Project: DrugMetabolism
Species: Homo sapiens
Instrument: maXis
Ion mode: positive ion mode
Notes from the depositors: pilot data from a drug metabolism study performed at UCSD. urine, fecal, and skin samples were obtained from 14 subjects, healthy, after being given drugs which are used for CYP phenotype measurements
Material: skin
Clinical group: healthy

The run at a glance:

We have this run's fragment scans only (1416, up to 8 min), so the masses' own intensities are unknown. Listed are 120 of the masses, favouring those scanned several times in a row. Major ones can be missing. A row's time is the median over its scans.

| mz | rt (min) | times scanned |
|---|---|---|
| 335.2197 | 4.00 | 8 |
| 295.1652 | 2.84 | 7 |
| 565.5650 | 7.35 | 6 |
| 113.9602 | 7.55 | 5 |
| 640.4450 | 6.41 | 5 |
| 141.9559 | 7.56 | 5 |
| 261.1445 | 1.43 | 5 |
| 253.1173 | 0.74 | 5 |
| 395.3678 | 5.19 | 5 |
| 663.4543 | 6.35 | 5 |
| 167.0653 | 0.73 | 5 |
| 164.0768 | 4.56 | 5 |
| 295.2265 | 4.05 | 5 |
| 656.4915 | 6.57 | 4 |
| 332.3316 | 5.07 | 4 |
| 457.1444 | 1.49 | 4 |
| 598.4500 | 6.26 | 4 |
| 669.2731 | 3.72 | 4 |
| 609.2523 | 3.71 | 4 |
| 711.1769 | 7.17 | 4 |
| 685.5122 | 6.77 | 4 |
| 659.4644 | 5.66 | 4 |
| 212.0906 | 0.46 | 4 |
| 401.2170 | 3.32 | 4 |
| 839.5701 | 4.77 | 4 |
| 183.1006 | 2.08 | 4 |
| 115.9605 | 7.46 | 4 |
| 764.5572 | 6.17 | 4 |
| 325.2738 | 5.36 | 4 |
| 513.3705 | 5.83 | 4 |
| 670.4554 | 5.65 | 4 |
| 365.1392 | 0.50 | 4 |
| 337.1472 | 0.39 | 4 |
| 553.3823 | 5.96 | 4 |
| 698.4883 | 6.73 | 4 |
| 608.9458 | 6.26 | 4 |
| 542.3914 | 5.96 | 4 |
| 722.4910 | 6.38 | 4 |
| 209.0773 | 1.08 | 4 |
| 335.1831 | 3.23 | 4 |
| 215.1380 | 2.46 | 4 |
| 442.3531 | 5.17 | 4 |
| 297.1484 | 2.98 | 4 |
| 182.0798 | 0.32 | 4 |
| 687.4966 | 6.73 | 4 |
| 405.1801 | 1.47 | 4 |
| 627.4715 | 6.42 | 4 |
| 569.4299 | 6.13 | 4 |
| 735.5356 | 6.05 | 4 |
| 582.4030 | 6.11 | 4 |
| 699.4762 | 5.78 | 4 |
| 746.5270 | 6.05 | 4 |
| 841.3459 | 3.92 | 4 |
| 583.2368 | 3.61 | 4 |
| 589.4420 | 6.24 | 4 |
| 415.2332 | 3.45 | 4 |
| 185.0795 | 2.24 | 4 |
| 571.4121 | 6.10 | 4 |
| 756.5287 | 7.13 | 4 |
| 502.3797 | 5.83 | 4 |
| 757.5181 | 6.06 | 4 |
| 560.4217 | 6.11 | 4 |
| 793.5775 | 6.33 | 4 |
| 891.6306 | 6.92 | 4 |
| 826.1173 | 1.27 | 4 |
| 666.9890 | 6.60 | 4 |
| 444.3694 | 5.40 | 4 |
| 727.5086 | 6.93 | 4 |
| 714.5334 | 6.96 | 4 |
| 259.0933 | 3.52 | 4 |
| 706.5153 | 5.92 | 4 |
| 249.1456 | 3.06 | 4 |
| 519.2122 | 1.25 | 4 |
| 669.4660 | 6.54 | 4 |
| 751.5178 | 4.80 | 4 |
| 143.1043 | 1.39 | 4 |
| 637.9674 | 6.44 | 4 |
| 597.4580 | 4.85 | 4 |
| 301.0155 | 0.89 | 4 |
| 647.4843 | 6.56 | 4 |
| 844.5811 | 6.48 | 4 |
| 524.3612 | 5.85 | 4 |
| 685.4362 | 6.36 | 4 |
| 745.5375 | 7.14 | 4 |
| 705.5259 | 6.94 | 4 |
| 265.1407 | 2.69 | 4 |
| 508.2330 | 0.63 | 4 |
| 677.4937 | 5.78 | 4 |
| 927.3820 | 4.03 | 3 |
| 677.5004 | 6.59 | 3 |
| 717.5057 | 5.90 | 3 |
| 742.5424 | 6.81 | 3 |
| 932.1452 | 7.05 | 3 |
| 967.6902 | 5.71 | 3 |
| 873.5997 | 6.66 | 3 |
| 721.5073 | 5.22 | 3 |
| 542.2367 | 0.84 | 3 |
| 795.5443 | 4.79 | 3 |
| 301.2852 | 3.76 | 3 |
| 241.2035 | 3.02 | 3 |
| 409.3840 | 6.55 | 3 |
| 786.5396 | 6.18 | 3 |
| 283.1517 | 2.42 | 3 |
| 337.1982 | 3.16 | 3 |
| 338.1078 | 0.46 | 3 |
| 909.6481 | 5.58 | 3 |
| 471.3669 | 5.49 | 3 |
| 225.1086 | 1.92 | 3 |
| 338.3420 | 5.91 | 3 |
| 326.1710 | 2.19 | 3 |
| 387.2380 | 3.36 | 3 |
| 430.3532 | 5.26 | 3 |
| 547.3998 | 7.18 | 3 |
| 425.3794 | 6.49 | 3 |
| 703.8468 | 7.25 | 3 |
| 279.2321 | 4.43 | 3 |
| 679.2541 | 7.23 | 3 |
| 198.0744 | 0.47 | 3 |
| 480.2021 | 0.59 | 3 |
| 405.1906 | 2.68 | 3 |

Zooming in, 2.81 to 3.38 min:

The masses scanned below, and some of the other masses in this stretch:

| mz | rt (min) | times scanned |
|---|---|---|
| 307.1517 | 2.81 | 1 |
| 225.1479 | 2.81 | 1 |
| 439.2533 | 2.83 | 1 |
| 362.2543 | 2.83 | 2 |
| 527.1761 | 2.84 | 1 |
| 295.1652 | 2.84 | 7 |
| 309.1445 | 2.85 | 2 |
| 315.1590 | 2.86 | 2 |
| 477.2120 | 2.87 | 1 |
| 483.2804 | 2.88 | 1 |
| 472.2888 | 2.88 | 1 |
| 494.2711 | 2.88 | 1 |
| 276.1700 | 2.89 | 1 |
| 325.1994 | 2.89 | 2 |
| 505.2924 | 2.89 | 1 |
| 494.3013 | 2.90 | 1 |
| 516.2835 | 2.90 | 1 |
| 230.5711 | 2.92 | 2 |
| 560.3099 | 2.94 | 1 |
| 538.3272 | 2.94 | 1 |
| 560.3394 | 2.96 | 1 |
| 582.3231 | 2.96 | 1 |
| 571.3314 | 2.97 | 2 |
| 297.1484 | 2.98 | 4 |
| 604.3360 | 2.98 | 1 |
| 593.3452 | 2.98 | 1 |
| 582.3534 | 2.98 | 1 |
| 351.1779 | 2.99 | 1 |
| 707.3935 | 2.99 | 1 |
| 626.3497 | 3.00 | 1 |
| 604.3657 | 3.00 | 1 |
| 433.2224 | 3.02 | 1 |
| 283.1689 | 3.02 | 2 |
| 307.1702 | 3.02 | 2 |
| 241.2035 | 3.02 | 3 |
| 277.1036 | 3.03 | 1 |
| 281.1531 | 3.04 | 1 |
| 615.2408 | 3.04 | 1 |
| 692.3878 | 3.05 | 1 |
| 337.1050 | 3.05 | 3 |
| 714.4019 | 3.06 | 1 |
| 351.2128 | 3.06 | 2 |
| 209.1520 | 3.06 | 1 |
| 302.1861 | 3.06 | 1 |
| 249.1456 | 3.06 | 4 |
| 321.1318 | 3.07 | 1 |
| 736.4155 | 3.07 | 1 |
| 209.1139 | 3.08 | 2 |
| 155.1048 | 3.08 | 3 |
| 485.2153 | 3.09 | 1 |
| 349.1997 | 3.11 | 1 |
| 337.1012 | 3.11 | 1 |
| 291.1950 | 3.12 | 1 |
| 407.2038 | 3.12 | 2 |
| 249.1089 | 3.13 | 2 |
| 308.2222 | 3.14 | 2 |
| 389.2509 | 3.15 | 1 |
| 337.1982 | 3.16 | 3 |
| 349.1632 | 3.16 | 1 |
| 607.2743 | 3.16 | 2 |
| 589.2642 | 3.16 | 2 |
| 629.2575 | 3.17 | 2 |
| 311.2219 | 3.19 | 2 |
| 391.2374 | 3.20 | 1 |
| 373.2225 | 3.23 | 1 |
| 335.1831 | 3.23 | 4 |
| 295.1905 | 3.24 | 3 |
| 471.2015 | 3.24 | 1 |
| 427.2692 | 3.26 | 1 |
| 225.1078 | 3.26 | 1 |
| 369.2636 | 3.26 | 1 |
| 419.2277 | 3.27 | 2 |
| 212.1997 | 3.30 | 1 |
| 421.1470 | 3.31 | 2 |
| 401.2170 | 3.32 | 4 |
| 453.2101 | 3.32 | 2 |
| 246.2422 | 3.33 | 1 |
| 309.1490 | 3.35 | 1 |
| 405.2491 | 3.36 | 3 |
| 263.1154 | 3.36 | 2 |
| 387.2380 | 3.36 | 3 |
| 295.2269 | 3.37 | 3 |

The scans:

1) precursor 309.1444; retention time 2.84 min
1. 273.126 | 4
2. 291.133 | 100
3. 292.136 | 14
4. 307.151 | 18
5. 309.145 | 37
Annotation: Ion C15H21N2O5+, likely [M+H]+ of C15H20N2O5; structure open. Estimated probability 0.83.
Peak formulas, by exact mass: 291.133 C15H19N2O4+ (H2O lost) | 309.145 C15H21N2O5+ (precursor)

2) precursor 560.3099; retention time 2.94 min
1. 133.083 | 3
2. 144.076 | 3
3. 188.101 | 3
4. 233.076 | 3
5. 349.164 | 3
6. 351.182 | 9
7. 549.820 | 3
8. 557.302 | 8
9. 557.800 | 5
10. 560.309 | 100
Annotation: Tentative composition C27H46NO11+. This scan alone may not settle the call.

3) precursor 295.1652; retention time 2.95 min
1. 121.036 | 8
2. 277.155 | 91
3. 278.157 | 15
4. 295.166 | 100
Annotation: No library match. Tentative formulas, best first: C15H23N2O4+, score 0.90. Top candidate: [M+H]+ of C15H22N2O4. Precursor loses H2O to 277.155.

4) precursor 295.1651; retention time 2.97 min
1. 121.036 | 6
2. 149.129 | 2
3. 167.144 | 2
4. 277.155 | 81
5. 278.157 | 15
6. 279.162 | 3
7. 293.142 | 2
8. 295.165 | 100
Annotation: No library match. Tentative formulas, best first: C15H23N2O4+, score 0.89. Top candidate: [M+H]+ of C15H22N2O4. Precursor loses H2O to 277.155.

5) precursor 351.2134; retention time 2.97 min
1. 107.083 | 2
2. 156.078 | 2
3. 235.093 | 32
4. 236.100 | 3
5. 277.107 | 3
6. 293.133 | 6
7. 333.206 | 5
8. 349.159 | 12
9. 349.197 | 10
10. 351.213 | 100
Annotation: Tentative composition C20H31O5+. This scan alone may not settle the call. Estimated probability 0.84.
Peak formulas, by exact mass: 235.093 C13H15O4+ | 333.206 C20H29O4+ (H2O lost) | 351.213 C20H31O5+ (precursor)

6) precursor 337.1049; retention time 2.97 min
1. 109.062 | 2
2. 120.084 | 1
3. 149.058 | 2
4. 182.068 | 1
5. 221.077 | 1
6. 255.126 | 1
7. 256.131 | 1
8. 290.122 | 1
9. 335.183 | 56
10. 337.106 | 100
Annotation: Tentative composition C18H18NaO5+. Another ion of the same compound would help confirm this.

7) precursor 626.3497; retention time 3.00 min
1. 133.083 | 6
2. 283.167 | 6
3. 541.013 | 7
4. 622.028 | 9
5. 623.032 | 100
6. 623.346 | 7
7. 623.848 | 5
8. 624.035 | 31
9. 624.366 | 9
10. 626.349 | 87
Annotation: Tentative composition C32H52NO11+. This scan alone may not settle the call. Some main peaks are unassigned, so the spectrum may be mixed.

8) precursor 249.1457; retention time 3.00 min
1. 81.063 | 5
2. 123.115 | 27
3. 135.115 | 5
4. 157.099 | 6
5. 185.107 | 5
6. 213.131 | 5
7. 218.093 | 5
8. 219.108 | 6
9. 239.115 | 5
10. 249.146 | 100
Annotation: Tentative composition C13H22NaO3+. Another ion of the same compound would help confirm this.

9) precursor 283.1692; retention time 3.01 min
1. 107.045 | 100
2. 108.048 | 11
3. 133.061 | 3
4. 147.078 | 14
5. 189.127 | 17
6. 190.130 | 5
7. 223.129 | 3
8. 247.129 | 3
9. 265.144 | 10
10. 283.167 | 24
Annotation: Tentative composition C19H23O2+. This scan alone may not settle the call. Some main peaks are unassigned, so the spectrum may be mixed.

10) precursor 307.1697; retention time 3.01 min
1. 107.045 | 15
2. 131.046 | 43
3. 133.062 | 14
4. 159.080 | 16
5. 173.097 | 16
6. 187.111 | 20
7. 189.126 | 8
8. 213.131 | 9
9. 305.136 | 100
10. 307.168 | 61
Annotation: Composition C21H23O2+; not identified further. This scan alone may not settle the call. Some main peaks are unassigned, so the spectrum may be mixed.

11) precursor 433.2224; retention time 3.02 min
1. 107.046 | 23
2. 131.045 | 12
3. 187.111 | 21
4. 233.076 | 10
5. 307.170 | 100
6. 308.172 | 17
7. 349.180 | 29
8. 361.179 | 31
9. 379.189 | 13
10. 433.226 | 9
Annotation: Tentative composition C24H33O7+. Estimated probability 0.53.
Peak formulas, by exact mass: 187.111 C13H15O+ | 307.170 C21H23O2+ | 349.180 C23H25O3+ | 361.179 C24H25O3+ | 379.189 C24H27O4+ (3 H2O lost)

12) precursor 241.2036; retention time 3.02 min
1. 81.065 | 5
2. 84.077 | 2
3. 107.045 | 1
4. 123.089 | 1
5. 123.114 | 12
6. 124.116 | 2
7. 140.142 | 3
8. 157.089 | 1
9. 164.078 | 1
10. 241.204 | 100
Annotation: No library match. No formula scored well.

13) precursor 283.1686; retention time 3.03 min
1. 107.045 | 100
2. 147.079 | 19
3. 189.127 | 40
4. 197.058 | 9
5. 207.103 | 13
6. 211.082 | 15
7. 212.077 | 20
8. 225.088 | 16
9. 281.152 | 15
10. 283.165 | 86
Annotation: Tentative composition C19H23O2+. This scan alone may not settle the call.

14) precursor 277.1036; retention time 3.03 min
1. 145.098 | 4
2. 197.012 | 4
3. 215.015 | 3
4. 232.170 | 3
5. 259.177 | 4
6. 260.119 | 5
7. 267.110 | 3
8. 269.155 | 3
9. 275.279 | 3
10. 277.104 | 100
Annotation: Composition C13H18NaO5+; not identified further. Another ion of the same compound would help confirm this.

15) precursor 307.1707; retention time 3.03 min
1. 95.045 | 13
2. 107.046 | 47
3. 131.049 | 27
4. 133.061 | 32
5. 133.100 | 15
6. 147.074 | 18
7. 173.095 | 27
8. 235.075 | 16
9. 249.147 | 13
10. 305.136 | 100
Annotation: Tentative composition C21H23O2+. This scan alone may not settle the call.

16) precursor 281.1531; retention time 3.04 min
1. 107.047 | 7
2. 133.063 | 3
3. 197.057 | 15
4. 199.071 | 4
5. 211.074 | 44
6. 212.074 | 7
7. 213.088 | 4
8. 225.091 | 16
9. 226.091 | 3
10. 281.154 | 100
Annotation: Ion C19H21O2+, likely [M+H]+ of C19H20O2; structure open. This scan alone may not settle the call. Estimated probability 0.72.
Peak formulas, by exact mass: 133.063 C9H9O+ | 197.057 C13H9O2+ (C6H12 lost) | 211.074 C14H11O2+ (C5H10 lost) | 225.091 C15H13O2+ (C4H8 lost) | 281.154 C19H21O2+ (precursor)
Structure candidates for C19H20O2 [M+H]+, most likely first: 24% 4-O-Methylhonokiol, C=CCc1ccc(O)c(-c2ccc(OC)c(CC=C)c2)c1 | 76% something else

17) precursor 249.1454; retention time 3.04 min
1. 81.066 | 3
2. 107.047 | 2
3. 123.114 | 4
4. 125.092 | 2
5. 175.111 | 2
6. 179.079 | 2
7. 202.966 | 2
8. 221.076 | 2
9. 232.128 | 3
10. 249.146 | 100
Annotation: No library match. No formula scored well.

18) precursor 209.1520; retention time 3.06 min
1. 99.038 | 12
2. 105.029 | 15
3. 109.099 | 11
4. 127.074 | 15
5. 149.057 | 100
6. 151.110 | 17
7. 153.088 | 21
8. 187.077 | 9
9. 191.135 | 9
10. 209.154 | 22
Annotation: Composition C13H21O2+; not identified further. This scan alone may not settle the call. Some main peaks are unassigned, so the spectrum may be mixed.

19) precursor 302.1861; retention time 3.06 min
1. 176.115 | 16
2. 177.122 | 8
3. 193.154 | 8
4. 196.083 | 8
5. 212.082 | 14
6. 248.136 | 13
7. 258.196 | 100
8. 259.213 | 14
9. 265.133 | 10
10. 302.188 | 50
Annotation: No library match. Tentative formulas, best first: C17H24N3O2+, score 0.13. Precursor loses CO2 to 258.196.

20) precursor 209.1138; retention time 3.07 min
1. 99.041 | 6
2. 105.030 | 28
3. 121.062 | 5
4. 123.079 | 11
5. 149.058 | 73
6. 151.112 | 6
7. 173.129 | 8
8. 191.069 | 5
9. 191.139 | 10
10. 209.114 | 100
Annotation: Tentative composition C10H18NaO3+. This scan alone may not settle the call. Estimated probability 0.86.
Peak formulas, by exact mass: 99.041 C3H8NaO2+ | 105.030 C5H6NaO+ | 121.062 C6H10NaO+ (C4H8O2 lost) | 149.058 C7H10NaO2+ (C3H8O lost) | 151.112 C10H15O+ | 209.114 C10H18NaO3+ (precursor)
Structure candidates for C10H18O3 [M+Na]+, most likely first: 7% Cyclobutyrol, CCC(C(=O)O)C1(O)CCCCC1 | 3% 2-propoxycyclohexane-1-carboxylic acid, CCCOC1CCCCC1C(=O)O | 90% something else

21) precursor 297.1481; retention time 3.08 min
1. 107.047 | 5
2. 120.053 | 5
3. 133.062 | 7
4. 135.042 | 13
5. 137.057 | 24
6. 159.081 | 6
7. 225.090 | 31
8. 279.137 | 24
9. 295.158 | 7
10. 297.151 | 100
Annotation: Tentative composition C19H21O3+. Estimated probability 0.81.
Peak formulas, by exact mass: 107.047 C7H7O+ | 135.042 C8H7O2+ | 159.081 C11H11O+ | 225.090 C15H13O2+ (C4H8O lost) | 279.137 C19H19O2+ (H2O lost) | 297.151 C19H21O3+ (precursor)

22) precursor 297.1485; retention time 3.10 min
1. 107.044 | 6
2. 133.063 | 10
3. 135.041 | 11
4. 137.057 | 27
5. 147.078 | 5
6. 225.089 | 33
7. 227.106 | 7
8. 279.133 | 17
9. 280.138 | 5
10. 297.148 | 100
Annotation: Tentative composition C19H21O3+.

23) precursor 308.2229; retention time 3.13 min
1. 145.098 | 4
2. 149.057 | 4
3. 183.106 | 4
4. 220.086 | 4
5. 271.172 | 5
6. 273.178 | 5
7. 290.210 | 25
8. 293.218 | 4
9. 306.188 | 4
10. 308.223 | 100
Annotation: Tentative composition C18H30NO3+.

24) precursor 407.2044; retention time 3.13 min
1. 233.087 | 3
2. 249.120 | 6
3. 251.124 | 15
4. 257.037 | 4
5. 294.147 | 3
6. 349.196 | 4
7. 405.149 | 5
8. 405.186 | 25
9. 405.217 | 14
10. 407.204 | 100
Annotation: Tentative composition C22H31O7+. This scan alone may not settle the call.

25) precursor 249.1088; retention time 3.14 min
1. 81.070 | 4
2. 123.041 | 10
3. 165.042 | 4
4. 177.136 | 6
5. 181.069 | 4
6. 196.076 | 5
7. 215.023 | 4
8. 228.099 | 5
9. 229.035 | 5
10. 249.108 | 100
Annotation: Composition C12H18NaO4+; not identified further. Another ion of the same compound would help confirm this.

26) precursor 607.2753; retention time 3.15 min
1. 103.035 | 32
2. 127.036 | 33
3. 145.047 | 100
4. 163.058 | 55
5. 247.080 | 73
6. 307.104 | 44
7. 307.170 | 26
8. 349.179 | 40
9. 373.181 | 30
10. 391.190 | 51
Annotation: Ion C31H43O12+, likely [M+H]+ of C31H42O12; structure open. Estimated probability 0.94.
Peak formulas, by exact mass: 163.058 C6H11O5+ | 247.080 C10H15O7+ | 307.104 C12H19O9+ | 307.170 C21H23O2+ | 349.179 C23H25O3+ | 373.181 C18H29O8+

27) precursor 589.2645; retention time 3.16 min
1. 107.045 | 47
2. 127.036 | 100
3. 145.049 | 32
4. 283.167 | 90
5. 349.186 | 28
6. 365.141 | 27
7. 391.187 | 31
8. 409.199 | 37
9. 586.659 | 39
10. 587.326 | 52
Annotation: Comes out with scan 26, and together they fit one molecule, C31H42O12, as [M+H]+ there and [M+H-H2O]+ here. That would make the ion C31H41O11+.
Peak formulas, by exact mass: 145.049 C6H9O4+ | 283.167 C19H23O2+ | 349.186 C16H29O8+ | 391.187 C25H27O4+ | 409.199 C25H29O5+

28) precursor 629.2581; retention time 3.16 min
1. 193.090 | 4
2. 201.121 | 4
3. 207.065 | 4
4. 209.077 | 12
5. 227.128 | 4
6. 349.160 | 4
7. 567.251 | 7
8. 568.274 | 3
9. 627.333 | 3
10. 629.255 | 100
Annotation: Comes out with scan 26, and the two masses fit one molecule, C31H42O12, as [M+H]+ there and [M+Na]+ here. Going by this scan only: Tentative composition C33H41O12+. This scan alone may not settle the call.

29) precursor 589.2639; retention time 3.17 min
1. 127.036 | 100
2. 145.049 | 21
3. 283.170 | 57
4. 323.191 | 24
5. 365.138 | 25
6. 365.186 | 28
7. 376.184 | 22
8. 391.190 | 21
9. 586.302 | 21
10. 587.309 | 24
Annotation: Elutes with scan 26, and together they fit one molecule, C31H42O12, as [M+H]+ there and [M+H-H2O]+ here. The ion is then C31H41O11+.

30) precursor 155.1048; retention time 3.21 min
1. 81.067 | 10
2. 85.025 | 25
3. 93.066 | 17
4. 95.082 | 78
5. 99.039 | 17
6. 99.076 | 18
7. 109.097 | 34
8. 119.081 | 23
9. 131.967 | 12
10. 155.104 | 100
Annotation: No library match. No formula scored well.

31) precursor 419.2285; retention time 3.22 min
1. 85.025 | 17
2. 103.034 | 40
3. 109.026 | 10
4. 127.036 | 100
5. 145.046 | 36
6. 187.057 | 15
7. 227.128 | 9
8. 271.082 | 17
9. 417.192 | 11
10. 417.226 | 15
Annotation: Tentative composition C20H35O9+. This scan alone may not settle the call. Some main peaks are unassigned, so the spectrum may be mixed.

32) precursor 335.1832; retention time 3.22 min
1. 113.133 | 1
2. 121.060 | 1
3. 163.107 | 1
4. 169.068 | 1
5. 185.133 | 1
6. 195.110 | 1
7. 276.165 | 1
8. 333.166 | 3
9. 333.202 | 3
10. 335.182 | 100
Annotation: Tentative composition C17H28NaO5+. Another ion of the same compound would help confirm this.

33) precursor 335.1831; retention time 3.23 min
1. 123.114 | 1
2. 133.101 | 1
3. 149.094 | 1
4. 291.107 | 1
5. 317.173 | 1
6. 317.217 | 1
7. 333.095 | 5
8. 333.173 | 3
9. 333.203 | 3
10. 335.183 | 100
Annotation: Tentative composition C17H28NaO5+. Another ion of the same compound would help confirm this.

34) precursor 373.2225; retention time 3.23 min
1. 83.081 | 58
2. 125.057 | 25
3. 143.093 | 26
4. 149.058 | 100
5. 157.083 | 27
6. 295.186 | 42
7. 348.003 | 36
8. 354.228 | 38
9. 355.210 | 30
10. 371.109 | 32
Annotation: Tentative composition C19H33O7+. Another ion of the same compound would help confirm this.

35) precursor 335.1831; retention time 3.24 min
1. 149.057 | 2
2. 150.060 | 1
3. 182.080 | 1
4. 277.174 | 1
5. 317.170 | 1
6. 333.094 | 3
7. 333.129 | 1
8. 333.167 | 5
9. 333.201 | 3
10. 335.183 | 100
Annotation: Tentative composition C17H28NaO5+. Another ion of the same compound would help confirm this.

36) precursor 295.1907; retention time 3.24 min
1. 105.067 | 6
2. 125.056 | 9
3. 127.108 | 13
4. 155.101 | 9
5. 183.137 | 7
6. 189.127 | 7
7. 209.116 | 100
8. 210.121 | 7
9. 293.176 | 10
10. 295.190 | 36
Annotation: Tentative composition C17H27O4+. Estimated probability 0.58.
Peak formulas, by exact mass: 183.137 C11H19O2+ | 189.127 C13H17O+ | 209.116 C12H17O3+ (C5H10O lost) | 295.190 C17H27O4+ (precursor)

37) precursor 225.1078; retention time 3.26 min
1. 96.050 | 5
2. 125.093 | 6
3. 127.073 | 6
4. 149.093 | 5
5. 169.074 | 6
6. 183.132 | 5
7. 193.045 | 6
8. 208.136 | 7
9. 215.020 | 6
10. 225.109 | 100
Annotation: Tentative composition C10H18NaO4+. Another ion of the same compound would help confirm this.

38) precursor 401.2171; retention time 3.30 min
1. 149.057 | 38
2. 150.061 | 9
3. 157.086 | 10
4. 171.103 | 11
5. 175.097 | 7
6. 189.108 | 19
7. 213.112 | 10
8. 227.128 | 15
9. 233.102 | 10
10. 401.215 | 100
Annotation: Tentative composition C20H33O8+. Another ion of the same compound would help confirm this.

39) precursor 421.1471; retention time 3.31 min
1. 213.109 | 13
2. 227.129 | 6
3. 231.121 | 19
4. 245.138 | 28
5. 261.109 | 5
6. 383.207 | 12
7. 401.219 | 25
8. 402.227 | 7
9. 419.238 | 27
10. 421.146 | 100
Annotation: Composition C19H26NaO9+; not identified further. Another ion of the same compound would help confirm this.

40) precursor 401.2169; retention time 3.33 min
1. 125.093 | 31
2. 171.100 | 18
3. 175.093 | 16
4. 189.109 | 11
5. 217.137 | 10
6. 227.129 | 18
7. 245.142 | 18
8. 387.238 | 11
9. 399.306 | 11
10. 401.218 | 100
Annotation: Tentative composition C20H33O8+. Another ion of the same compound would help confirm this.

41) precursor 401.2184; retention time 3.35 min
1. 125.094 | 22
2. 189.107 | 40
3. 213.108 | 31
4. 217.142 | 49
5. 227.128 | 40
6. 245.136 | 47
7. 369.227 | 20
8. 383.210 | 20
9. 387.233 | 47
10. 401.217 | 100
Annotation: Tentative composition C20H33O8+. Another ion of the same compound would help confirm this.

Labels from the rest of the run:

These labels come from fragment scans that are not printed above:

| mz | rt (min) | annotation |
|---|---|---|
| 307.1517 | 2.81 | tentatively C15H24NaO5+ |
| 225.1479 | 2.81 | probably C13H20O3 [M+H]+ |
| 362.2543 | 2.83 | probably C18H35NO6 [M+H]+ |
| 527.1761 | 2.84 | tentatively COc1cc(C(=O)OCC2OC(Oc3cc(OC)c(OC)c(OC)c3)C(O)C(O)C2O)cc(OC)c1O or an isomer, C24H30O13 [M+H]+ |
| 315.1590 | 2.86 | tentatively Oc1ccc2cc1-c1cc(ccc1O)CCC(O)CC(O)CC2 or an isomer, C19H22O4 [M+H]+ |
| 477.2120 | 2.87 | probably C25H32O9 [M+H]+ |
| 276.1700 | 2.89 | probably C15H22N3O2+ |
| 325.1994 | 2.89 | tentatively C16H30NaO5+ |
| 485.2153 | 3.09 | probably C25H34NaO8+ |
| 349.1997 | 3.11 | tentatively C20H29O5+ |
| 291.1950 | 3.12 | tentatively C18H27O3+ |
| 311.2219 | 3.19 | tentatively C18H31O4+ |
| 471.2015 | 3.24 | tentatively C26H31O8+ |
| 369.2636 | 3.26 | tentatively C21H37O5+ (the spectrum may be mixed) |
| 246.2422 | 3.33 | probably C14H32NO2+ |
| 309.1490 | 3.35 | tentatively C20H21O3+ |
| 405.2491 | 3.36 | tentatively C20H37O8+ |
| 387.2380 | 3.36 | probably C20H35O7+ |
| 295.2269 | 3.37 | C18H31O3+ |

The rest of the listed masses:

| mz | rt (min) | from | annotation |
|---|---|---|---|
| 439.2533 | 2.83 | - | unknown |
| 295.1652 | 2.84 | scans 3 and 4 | unknown |
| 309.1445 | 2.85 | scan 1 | probably C15H20N2O5 [M+H]+ |
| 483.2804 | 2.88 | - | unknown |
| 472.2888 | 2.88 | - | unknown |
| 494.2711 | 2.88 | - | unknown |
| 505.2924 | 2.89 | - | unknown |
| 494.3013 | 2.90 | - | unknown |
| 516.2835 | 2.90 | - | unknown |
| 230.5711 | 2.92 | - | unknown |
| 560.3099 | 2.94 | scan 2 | tentatively C27H46NO11+ |
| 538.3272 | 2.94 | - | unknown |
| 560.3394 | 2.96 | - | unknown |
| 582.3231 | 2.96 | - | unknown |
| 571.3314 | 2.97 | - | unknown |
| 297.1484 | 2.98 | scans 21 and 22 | tentatively C19H21O3+ |
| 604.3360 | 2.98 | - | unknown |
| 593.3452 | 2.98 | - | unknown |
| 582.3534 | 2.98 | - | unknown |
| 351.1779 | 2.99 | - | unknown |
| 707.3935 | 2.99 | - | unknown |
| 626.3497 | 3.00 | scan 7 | tentatively C32H52NO11+ (the spectrum may be mixed) |
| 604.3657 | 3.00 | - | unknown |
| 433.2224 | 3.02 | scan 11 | tentatively C24H33O7+ |
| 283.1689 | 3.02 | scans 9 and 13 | tentatively C19H23O2+ (the spectrum may be mixed) |
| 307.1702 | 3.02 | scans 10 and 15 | probably C21H23O2+ (the spectrum may be mixed) |
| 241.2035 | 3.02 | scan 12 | unknown |
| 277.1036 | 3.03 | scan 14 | probably C13H18NaO5+ |
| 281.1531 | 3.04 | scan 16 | probably C19H20O2 [M+H]+ |
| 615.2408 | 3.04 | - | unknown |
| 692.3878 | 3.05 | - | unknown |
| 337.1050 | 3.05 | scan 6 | tentatively C18H18NaO5+ |
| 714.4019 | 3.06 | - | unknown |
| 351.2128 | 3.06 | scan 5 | tentatively C20H31O5+ |
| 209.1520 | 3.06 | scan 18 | probably C13H21O2+ (the spectrum may be mixed) |
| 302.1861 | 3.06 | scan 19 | unknown |
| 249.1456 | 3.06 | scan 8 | tentatively C13H22NaO3+ |
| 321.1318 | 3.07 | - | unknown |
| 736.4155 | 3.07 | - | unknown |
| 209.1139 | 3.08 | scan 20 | tentatively C10H18NaO3+ |
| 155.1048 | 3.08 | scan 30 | unknown |
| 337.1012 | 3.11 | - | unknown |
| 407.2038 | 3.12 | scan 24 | tentatively C22H31O7+ |
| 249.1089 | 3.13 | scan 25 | probably C12H18NaO4+ |
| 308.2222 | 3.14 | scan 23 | tentatively C18H30NO3+ |
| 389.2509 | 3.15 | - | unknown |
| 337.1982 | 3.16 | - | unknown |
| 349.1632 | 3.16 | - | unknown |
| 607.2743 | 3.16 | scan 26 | probably C31H42O12 [M+H]+ |
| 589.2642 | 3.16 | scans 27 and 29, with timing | probably [M+H-H2O]+ of the molecule that gives 607.2743 (C31H42O12) |
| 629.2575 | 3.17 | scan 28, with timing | tentatively C33H41O12+, though it may just be [M+Na]+ of the molecule that gives 607.2743 (C31H42O12) |
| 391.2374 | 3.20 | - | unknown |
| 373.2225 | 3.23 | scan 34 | tentatively C19H33O7+ |
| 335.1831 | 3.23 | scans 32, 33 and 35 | tentatively C17H28NaO5+ |
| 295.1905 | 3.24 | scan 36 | tentatively C17H27O4+ |
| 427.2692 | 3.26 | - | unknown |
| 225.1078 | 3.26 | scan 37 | tentatively C10H18NaO4+ |
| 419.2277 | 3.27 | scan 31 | tentatively C20H35O9+ (the spectrum may be mixed) |
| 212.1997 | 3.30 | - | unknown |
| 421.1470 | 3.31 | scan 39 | probably C19H26NaO9+ |
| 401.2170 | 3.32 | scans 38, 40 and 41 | tentatively C20H33O8+ |
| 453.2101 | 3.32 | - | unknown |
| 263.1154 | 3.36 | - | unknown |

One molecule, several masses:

- At 3.16 min, 2 masses probably come from one molecule, C31H42O12: 607.2743 [M+H]+ and 589.2642 [M+H-H2O]+.